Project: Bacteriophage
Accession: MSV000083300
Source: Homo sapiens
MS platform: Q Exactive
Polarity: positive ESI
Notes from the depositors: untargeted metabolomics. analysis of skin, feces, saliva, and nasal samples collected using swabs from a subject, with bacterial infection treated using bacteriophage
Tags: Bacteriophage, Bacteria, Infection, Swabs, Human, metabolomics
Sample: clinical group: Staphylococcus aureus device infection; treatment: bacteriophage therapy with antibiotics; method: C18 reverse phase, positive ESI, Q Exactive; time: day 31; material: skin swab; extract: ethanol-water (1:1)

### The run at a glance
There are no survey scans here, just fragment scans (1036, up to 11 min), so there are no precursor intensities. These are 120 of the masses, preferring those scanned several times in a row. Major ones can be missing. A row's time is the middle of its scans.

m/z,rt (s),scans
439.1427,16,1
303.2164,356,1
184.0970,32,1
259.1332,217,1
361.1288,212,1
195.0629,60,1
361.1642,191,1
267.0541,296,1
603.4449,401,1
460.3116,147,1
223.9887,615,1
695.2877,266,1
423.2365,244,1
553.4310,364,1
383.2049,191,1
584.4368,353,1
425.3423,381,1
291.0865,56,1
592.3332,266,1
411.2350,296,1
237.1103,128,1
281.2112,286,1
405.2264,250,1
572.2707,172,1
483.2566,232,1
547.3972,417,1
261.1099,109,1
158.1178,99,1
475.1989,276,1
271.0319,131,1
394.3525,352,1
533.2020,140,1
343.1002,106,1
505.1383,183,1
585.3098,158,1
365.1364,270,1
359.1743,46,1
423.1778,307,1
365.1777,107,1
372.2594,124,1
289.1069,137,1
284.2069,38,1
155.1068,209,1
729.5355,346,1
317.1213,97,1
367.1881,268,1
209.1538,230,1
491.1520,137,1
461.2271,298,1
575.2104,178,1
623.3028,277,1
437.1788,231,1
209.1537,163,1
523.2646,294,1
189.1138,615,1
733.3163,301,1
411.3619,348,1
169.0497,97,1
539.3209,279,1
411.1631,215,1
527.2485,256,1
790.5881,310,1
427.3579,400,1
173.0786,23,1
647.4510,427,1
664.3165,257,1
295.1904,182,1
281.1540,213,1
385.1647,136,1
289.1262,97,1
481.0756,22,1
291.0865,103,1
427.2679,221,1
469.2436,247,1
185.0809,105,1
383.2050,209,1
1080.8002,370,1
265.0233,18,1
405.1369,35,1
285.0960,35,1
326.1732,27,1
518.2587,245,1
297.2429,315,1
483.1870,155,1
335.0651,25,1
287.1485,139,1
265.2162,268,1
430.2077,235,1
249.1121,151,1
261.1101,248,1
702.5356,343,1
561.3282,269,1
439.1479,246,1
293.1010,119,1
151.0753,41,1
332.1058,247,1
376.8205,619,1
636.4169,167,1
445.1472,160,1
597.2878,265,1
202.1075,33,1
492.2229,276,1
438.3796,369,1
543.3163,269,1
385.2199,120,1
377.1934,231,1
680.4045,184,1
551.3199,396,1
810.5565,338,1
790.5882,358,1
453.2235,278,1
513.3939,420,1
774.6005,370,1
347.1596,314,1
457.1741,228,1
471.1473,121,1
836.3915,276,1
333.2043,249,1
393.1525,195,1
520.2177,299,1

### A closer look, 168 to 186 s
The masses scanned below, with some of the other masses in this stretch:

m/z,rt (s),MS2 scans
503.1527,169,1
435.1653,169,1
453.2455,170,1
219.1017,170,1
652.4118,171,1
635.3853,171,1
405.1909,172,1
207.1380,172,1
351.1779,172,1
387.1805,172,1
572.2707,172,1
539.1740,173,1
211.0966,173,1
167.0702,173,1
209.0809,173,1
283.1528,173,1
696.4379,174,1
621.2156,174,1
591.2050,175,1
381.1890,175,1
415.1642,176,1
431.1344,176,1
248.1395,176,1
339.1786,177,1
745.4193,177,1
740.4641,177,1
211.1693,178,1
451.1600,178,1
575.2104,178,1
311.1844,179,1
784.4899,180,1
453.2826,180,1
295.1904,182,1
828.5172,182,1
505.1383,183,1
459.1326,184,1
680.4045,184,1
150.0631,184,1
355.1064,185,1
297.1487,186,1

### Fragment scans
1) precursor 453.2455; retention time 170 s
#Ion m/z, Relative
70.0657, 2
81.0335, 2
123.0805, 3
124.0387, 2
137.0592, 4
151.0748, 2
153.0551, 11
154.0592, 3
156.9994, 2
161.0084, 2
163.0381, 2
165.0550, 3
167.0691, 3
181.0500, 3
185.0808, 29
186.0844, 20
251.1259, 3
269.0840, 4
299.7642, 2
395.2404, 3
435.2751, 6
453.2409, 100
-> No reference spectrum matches. No formula scored well. Low-mass fragments fit 153.0551 C8H9O3+, 123.0805 C8H11O+, 81.0335 C5H5O+.

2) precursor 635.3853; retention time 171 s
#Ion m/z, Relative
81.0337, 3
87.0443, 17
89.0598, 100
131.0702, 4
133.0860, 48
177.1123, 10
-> Likely HO-PEG14-OH, OCCOCCOCCOCCOCCOCCOCCOCCOCCOCCOCCOCCOCCOCCO (C28H58O15, [M+H]+). Likely class: Organooxygen compounds.
Ranked candidates for C28H58O15 [M+H]+: HO-PEG14-OH, OCCOCCOCCOCCOCCOCCOCCOCCOCCOCCOCCOCCOCCOCCO: 0.83; not listed: 0.17
Peak formulas, by exact mass: 177.1123 C8H17O4+; 133.0860 C6H13O3+; 89.0598 C4H9O2+; 87.0443 C4H7O2+

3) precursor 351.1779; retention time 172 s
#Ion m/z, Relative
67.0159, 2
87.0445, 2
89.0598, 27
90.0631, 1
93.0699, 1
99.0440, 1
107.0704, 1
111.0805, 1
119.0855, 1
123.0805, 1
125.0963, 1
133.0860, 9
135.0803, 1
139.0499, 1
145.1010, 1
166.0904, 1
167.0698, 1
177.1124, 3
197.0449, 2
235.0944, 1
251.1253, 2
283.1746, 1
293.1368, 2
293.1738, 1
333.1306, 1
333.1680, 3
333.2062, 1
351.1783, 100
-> Likely formula C17H28O6 ([M+Na]+, ion C17H28NaO6+).
Peak formulas, by exact mass: 351.1783 C17H28NaO6+ precursor; 333.1680 C17H26NaO5+ (H2O lost); 293.1368 C14H22NaO5+ (C3H6O lost); 251.1253 C12H20NaO4+; 197.0449 C9H9O5+; 177.1124 C8H17O4+; 133.0860 C6H13O3+; 99.0440 C5H7O2+; 89.0598 C4H9O2+; 87.0445 C4H7O2+; 67.0159 C2H4NaO+

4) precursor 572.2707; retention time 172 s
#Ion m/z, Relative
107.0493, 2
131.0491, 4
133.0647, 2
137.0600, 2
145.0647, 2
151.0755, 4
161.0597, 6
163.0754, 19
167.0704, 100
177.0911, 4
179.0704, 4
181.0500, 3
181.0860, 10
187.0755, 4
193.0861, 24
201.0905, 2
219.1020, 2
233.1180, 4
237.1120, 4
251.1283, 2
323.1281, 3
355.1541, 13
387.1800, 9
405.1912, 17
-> [M+NH4]+ of C27H38O12; a weak lead is Ssioriside, COc1cc(CC(CO)C(COC2OCC(O)C(O)C2O)Cc2cc(OC)c(O)c(OC)c2)cc(OC)c1O or something close to it. Likely class: Lignan glycosides.
Peak formulas, by exact mass: 405.1912 C22H29O7+; 237.1120 C13H17O4+; 233.1180 C14H17O3+; 193.0861 C11H13O3+; 181.0860 C10H13O3+; 167.0704 C9H11O3+; 163.0754 C10H11O2+; 161.0597 C10H9O2+; 151.0755 C9H11O2+

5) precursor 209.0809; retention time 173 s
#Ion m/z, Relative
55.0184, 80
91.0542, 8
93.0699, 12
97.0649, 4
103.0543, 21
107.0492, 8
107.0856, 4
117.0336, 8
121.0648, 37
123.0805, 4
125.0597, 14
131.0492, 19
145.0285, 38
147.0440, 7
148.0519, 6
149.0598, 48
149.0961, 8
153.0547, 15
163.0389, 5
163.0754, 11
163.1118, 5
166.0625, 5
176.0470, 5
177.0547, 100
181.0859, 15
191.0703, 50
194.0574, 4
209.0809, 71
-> Likely Sinapaldehyde, COc1cc(C=CC=O)cc(OC)c1O (C11H12O4, [M+H]+). Likely class: Phenols.
Ranked candidates for C11H12O4 [M+H]+: Sinapaldehyde, COc1cc(C=CC=O)cc(OC)c1O: 0.85; not listed: 0.15
Peak formulas, by exact mass: 209.0809 C11H13O4+ precursor; 191.0703 C11H11O3+ (H2O lost); 181.0859 C10H13O3+ (CO lost); 177.0547 C10H9O3+ feruloyl acylium; 163.0754 C10H11O2+ (CH2O2 lost); 163.0389 C9H7O3+ caffeoyl acylium; 153.0547 C8H9O3+ (C3H4O lost); 149.0598 C9H9O2+ (C2H4O2 lost); 147.0440 C9H7O2+ coumaroyl acylium; 145.0285 C9H5O2+; 131.0492 C9H7O+ (C2H6O3 lost); 125.0597 C7H9O2+ (C4H4O2 lost); 123.0805 C8H11O+ (C3H2O3 lost); 121.0648 C8H9O+ (C3H4O3 lost); 117.0336 C8H5O+ (C3H8O3 lost); 107.0856 C8H11+; 107.0492 C7H7O+; 103.0543 C8H7+; 97.0649 C6H9O+; 93.0699 C7H9+; 91.0542 C7H7+ benzyl/tropylium; 55.0184 C3H3O+

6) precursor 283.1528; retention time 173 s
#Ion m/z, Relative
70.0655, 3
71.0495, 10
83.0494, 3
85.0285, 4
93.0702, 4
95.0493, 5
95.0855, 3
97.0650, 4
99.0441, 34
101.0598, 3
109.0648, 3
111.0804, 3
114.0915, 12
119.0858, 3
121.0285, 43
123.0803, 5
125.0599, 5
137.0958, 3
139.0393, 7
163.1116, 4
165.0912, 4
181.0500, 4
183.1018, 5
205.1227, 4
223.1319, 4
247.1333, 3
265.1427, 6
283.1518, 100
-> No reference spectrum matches. No formula scored well. Mass differences fit H2O to 265.1427. Low-mass fragments fit 165.0912 C10H13O2+, 163.1116 C11H15O+, 139.0393 C7H7O3+, 137.0958 C9H13O+, 125.0599 C7H9O2+, 123.0803 C8H11O+, 119.0858 C9H11+, 114.0915 C6H12NO+, 111.0804 C7H11O+, 109.0648 C7H9O+, 101.0598 C5H9O2+, 99.0441 C5H7O2+, 97.0650 C6H9O+, 95.0855 C7H11+, 95.0493 C6H7O+, 93.0702 C7H9+, 85.0285 C4H5O2+, 83.0494 C5H7O+, 71.0495 C4H7O+, 70.0655 C4H8N+.

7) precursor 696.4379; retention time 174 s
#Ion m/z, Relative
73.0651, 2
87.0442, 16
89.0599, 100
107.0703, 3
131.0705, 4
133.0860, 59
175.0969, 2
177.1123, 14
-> Likely HO-PEG15-OH, OCCOCCOCCOCCOCCOCCOCCOCCOCCOCCOCCOCCOCCOCCOCCO (C30H62O16, [M+NH4]+).
Ranked candidates for C30H62O16 [M+NH4]+: HO-PEG15-OH, OCCOCCOCCOCCOCCOCCOCCOCCOCCOCCOCCOCCOCCOCCOCCO: 0.89; not listed: 0.11
Peak formulas, by exact mass: 177.1123 C8H17O4+; 133.0860 C6H13O3+; 89.0599 C4H9O2+; 87.0442 C4H7O2+

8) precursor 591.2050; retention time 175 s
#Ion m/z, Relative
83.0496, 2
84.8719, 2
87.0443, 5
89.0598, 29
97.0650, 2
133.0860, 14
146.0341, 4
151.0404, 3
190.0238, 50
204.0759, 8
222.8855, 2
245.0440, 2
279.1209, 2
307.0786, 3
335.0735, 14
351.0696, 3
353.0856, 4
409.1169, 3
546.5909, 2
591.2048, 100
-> Likely formula C27H36O13 ([M+Na]+, ion C27H36NaO13+). A better scan would help confirm this.
Ranked candidates for C27H36O13 [M+Na]+: COc1cc(C(=O)OCC2OC(OCC(CO)Oc3ccc(CCCO)cc3OC)C(O)C(O)C2O)ccc1O: 0.39; not listed: 0.61
Peak formulas, by exact mass: 591.2048 C27H36NaO13+ precursor; 353.0856 C14H18NaO9+; 351.0696 C14H16NaO9+; 335.0735 C14H16NaO8+; 307.0786 C13H16NaO7+; 279.1209 C13H20NaO5+; 245.0440 C13H9O5+; 204.0759 C10H13NaO3+•; 190.0238 C8H7NaO4+•; 133.0860 C6H13O3+; 89.0598 C4H9O2+; 87.0443 C4H7O2+; 83.0496 C5H7O+

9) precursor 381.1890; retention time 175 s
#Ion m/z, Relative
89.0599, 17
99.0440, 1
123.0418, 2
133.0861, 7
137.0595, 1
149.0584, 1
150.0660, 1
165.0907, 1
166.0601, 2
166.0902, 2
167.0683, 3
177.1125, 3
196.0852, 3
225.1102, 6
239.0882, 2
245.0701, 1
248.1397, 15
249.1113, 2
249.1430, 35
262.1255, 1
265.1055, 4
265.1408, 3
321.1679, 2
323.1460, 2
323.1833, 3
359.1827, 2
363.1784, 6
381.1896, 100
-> Likely formula C18H30O7 ([M+Na]+, ion C18H30NaO7+).

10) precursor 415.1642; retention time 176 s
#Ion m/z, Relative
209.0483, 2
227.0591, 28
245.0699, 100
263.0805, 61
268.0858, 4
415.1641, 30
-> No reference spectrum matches. No formula scored well.

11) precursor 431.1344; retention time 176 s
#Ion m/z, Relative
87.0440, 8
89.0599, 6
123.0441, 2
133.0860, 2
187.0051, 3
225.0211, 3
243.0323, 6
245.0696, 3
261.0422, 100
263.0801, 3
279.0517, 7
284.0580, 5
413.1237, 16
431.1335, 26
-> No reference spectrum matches. No formula scored well. Mass differences fit H2O to 413.1237. Low-mass fragments fit 89.0599 C4H9O2+, 87.0440 C4H7O2+.

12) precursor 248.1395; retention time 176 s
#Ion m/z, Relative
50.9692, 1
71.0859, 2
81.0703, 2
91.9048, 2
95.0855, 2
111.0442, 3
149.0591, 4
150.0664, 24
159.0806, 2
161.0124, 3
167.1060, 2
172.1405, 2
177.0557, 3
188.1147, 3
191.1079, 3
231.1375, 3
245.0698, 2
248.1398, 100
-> Likely 3,N4-4-Oxo-(2E)-nonenal-cytosine, CCCCCC(=O)Cc1cnc2cc[nH]c(=O)n12 or a close isomer (C13H17N3O2, [M+H]+). A better scan would help confirm this.
Ranked candidates for C13H17N3O2 [M+H]+: 3,N4-4-Oxo-(2E)-nonenal-cytosine, CCCCCC(=O)Cc1cnc2cc[nH]c(=O)n12: 0.43; 2-ethyl-N-(2-oxo-1,3-dihydrobenzimidazol-5-yl)butanamide, CCC(CC)C(=O)Nc1ccc2[nH]c(=O)[nH]c2c1: 0.08; N-(2-oxo-1,3-dihydrobenzimidazol-5-yl)hexanamide, CCCCCC(=O)Nc1ccc2[nH]c(=O)[nH]c2c1: 0.06; not listed: 0.43
Peak formulas, by exact mass: 248.1398 C13H18N3O2+ precursor; 231.1375 C13H17N3O+•; 167.1060 C10H15O2+ (C3H3N3 lost); 159.0806 C11H11O+ (C2H7N3O lost); 150.0664 C7H8N3O+ (C6H10O lost); 149.0591 C9H9O2+ (C4H9N3 lost); 111.0442 C6H7O2+; 95.0855 C7H11+; 81.0703 C6H9+; 71.0859 C5H11+

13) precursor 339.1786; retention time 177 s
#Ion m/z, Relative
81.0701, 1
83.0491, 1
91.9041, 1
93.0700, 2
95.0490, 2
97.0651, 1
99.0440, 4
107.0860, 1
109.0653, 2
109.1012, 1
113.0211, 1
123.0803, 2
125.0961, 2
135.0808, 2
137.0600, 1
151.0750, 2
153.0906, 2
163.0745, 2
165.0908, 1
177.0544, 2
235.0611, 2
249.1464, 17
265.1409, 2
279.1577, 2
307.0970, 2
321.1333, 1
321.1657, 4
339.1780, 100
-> Tentative composition C16H28NaO6+. This ion alone may not settle the call.
Peak formulas, by exact mass: 339.1780 C16H28NaO6+ precursor; 279.1577 C14H24NaO4+ (C2H4O2 lost); 265.1409 C13H22NaO4+ (C3H6O2 lost); 249.1464 C13H22NaO3+ (C3H6O3 lost); 177.0544 C10H9O3+; 165.0908 C10H13O2+; 153.0906 C9H13O2+; 151.0750 C9H11O2+; 137.0600 C8H9O2+; 135.0808 C9H11O+; 125.0961 C8H13O+; 123.0803 C8H11O+; 113.0211 C3H6NaO3+; 109.1012 C8H13+; 109.0653 C7H9O+; 107.0860 C8H11+; 99.0440 C5H7O2+; 97.0651 C6H9O+; 95.0490 C6H7O+; 93.0700 C7H9+; 83.0491 C5H7O+; 81.0701 C6H9+

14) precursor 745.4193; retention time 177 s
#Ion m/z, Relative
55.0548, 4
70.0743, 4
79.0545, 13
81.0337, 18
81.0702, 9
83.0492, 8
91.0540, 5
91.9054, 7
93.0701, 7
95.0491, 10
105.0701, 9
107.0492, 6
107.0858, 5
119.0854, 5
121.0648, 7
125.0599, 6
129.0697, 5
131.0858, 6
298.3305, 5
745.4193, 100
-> Likely HO-PEG16-OH, OCCOCCOCCOCCOCCOCCOCCOCCOCCOCCOCCOCCOCCOCCOCCOCCO (C32H66O17, [M+Na]+). Likely class: Organooxygen compounds. This ion alone may not settle the call.
Peak formulas, by exact mass: 745.4193 C32H66NaO17+ precursor; 131.0858 C10H11+; 129.0697 C10H9+; 125.0599 C7H9O2+; 121.0648 C8H9O+; 119.0854 C9H11+; 107.0858 C8H11+; 107.0492 C7H7O+; 105.0701 C8H9+; 95.0491 C6H7O+; 93.0701 C7H9+; 91.0540 C7H7+; 83.0492 C5H7O+; 81.0702 C6H9+; 81.0337 C5H5O+; 79.0545 C6H7+; 55.0548 C4H7+

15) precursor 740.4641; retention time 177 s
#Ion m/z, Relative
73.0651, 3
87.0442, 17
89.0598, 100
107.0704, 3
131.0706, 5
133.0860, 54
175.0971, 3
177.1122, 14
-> Comes out with scan 14, and the two masses fit one molecule, C32H66O17, as [M+Na]+ there and [M+NH4]+ here. Likely HO-PEG16-OH, OCCOCCOCCOCCOCCOCCOCCOCCOCCOCCOCCOCCOCCOCCOCCOCCO (C32H66O17, [M+NH4]+). Likely class: Organooxygen compounds.
Ranked candidates for C32H66O17 [M+NH4]+: HO-PEG16-OH, OCCOCCOCCOCCOCCOCCOCCOCCOCCOCCOCCOCCOCCOCCOCCOCCO: 0.84; not listed: 0.16
Peak formulas, by exact mass: 177.1122 C8H17O4+; 133.0860 C6H13O3+; 131.0706 C6H11O3+; 89.0598 C4H9O2+; 87.0442 C4H7O2+

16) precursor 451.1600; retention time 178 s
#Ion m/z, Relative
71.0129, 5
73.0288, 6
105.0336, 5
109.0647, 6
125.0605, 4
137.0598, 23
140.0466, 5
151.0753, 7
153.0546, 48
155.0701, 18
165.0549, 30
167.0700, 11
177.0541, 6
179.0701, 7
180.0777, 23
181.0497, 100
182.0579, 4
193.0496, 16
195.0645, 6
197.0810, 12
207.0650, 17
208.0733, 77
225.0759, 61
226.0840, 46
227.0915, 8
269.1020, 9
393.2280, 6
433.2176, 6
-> Composition C22H27O10+; not identified further.
Peak formulas, by exact mass: 269.1020 C13H17O6+; 227.0915 C11H15O5+; 226.0840 C11H14O5+•; 225.0759 C11H13O5+; 208.0733 C11H12O4+•; 207.0650 C11H11O4+; 197.0810 C10H13O4+; 195.0645 C10H11O4+; 193.0496 C10H9O4+; 181.0497 C9H9O4+; 180.0777 C10H12O3+•; 179.0701 C10H11O3+; 177.0541 C10H9O3+; 167.0700 C9H11O3+; 165.0549 C9H9O3+; 155.0701 C8H11O3+; 153.0546 C8H9O3+; 151.0753 C9H11O2+; 137.0598 C8H9O2+; 125.0605 C7H9O2+; 109.0647 C7H9O+; 105.0336 C7H5O+; 73.0288 C3H5O2+; 71.0129 C3H3O2+

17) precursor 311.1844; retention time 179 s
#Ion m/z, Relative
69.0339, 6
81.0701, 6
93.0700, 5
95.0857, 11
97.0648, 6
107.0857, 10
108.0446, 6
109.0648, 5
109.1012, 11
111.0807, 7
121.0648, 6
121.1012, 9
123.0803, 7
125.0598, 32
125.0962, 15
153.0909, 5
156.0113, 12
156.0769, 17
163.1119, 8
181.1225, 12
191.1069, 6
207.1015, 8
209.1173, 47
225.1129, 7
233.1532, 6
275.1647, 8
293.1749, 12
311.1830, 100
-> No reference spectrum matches. No formula scored well. Mass differences fit H2O to 293.1749. Low-mass fragments fit 163.1119 C11H15O+, 156.0769 C6H10N3O2+, 125.0962 C8H13O+, 125.0598 C7H9O2+, 123.0803 C8H11O+, 121.1012 C9H13+, 121.0648 C8H9O+, 111.0807 C7H11O+, 109.1012 C8H13+, 109.0648 C7H9O+, 108.0446 C6H6NO+, 107.0857 C8H11+, 97.0648 C6H9O+, 95.0857 C7H11+, 93.0700 C7H9+, 81.0701 C6H9+, 69.0339 C4H5O+.

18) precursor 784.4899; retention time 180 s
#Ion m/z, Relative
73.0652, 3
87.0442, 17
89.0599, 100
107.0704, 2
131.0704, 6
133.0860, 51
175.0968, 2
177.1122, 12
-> Likely HO-PEG17-OH, OCCOCCOCCOCCOCCOCCOCCOCCOCCOCCOCCOCCOCCOCCOCCOCCOCCO (C34H70O18, [M+NH4]+).
Ranked candidates for C34H70O18 [M+NH4]+: HO-PEG17-OH, OCCOCCOCCOCCOCCOCCOCCOCCOCCOCCOCCOCCOCCOCCOCCOCCOCCO: 0.87; not listed: 0.13
Peak formulas, by exact mass: 177.1122 C8H17O4+; 133.0860 C6H13O3+; 131.0704 C6H11O3+; 89.0599 C4H9O2+; 87.0442 C4H7O2+

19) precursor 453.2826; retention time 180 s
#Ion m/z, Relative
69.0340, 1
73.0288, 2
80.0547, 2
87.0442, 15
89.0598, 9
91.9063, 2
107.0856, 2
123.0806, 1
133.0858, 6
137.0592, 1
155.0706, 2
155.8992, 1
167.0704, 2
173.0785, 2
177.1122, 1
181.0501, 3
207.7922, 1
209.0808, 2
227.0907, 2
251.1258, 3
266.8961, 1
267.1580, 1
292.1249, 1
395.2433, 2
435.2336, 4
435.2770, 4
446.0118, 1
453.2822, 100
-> Tentative composition C23H42NaO7+. This spectrum alone may not be enough to confirm it.
Peak formulas, by exact mass: 453.2822 C23H42NaO7+ precursor; 251.1258 C12H20NaO4+; 227.0907 C11H15O5+; 209.0808 C11H13O4+; 181.0501 C9H9O4+; 177.1122 C8H17O4+; 173.0785 C6H14NaO4+; 167.0704 C9H11O3+; 155.0706 C8H11O3+; 137.0592 C8H9O2+; 133.0858 C6H13O3+; 123.0806 C8H11O+; 107.0856 C8H11+; 89.0598 C4H9O2+; 87.0442 C4H7O2+; 73.0288 C3H5O2+; 69.0340 C4H5O+

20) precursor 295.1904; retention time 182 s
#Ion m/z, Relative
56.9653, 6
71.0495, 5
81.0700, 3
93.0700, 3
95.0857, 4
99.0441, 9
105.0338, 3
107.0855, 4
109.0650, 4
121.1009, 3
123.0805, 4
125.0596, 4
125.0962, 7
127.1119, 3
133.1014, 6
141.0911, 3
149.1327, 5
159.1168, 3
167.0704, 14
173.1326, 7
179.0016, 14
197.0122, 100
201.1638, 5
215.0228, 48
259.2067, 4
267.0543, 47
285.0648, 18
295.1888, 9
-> Likely formula C17H26O4 ([M+H]+, ion C17H27O4+). Much of the strong signal is not assigned to this ion.

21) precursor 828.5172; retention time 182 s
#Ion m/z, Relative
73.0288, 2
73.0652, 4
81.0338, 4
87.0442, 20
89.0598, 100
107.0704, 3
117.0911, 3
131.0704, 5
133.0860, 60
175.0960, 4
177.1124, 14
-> Likely OCCOCCOCCOCCOCCOCCOCCOCCOCCOCCOCCOCCOCCOCCOCCOCCOCCOCCO (C36H74O19, [M+NH4]+). Likely class: Organooxygen compounds.
Ranked candidates for C36H74O19 [M+NH4]+: OCCOCCOCCOCCOCCOCCOCCOCCOCCOCCOCCOCCOCCOCCOCCOCCOCCOCCO: 0.70; not listed: 0.30
Peak formulas, by exact mass: 177.1124 C8H17O4+; 133.0860 C6H13O3+; 131.0704 C6H11O3+; 89.0598 C4H9O2+; 87.0442 C4H7O2+

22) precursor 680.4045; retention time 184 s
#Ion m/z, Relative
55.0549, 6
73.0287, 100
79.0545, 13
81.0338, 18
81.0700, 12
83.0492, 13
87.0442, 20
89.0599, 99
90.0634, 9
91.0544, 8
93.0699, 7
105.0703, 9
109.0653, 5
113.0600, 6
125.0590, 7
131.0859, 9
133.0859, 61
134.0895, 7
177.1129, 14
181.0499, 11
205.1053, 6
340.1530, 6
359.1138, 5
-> Likely formula C29H58O16 ([M+NH4]+, ion C29H62NO16+).
Ranked candidates for C29H58O16 [M+NH4]+: O=COCCOCCOCCOCCOCCOCCOCCOCCOCCOCCOCCOCCOCCOCCO (in silico): 0.18; O=C(O)CCOCCOCCOCCOCCOCCOCCOCCOCCOCCOCCOCCOCCOCCO: 0.07; COC(=O)COCCOCCOCCOCCOCCOCCOCCOCCOCCOCCOCCOCCOCCO: 0.04; not listed: 0.71
Peak formulas, by exact mass: 359.1138 C19H19O7+; 181.0499 C9H9O4+; 177.1129 C8H17O4+; 133.0859 C6H13O3+; 131.0859 C10H11+; 125.0590 C7H9O2+; 113.0600 C6H9O2+; 109.0653 C7H9O+; 105.0703 C8H9+; 93.0699 C7H9+; 91.0544 C7H7+; 89.0599 C4H9O2+; 87.0442 C4H7O2+; 83.0492 C5H7O+; 81.0700 C6H9+; 81.0338 C5H5O+; 79.0545 C6H7+; 73.0287 C3H5O2+; 55.0549 C4H7+

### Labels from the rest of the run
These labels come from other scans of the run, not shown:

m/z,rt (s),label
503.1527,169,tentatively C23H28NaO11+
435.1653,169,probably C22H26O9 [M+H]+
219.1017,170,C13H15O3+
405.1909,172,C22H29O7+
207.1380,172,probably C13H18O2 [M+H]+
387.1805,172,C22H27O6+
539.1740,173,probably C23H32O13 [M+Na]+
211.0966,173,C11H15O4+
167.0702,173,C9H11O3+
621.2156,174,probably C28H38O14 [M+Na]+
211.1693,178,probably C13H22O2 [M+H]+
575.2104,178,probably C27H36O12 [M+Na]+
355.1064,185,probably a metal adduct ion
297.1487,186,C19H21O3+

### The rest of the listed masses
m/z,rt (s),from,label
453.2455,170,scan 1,no label
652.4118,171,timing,"probably [M+NH4]+ of the molecule that gives 635.3853 (likely HO-PEG14-OH), usually a lab contaminant"
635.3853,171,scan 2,"likely HO-PEG14-OH, C28H58O15 [M+H]+, usually a lab contaminant"
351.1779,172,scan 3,probably C17H28O6 [M+Na]+
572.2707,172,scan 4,"tentatively Ssioriside or an isomer, C27H38O12 [M+NH4]+"
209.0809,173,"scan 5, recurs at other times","likely Sinapaldehyde, C11H12O4 [M+H]+ (perhaps background, or a peak's tail)"
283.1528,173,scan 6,no label
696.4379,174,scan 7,"likely HO-PEG15-OH, C30H62O16 [M+NH4]+, usually a lab contaminant"
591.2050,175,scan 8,probably C27H36O13 [M+Na]+
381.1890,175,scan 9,probably C18H30O7 [M+Na]+
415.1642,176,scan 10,no label
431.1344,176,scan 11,no label
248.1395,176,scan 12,"likely 3,N4-4-Oxo-(2E)-nonenal-cytosine or an isomer, C13H17N3O2 [M+H]+"
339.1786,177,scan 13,tentatively C16H28NaO6+
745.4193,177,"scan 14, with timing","probably [M+Na]+ of the molecule that gives 740.4641 (likely HO-PEG16-OH), usually a lab contaminant"
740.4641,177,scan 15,"likely HO-PEG16-OH, C32H66O17 [M+NH4]+, usually a lab contaminant"
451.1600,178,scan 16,C22H27O10+
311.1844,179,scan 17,no label
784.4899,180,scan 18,"likely HO-PEG17-OH, C34H70O18 [M+NH4]+, usually a lab contaminant"
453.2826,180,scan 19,tentatively C23H42NaO7+
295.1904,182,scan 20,probably C17H26O4 [M+H]+ (the spectrum may be mixed)
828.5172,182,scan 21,"likely OCCOCCOCCOCCOCCOCCOCCOCCOCCOCCOCCOCCOCCOCCOCCOCCOCCOCCO, C36H74O19 [M+NH4]+, usually a lab contaminant"
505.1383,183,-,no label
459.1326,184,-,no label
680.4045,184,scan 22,probably C29H58O16 [M+NH4]+
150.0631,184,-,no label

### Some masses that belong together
- At 171 s, 2 masses probably come from one molecule, likely HO-PEG14-OH (C28H58O15), usually a lab contaminant: 635.3853 [M+H]+ and 652.4118 [M+NH4]+.
- At 177 s, 2 masses probably come from one molecule, likely HO-PEG16-OH (C32H66O17), usually a lab contaminant: 740.4641 [M+NH4]+ and 745.4193 [M+Na]+.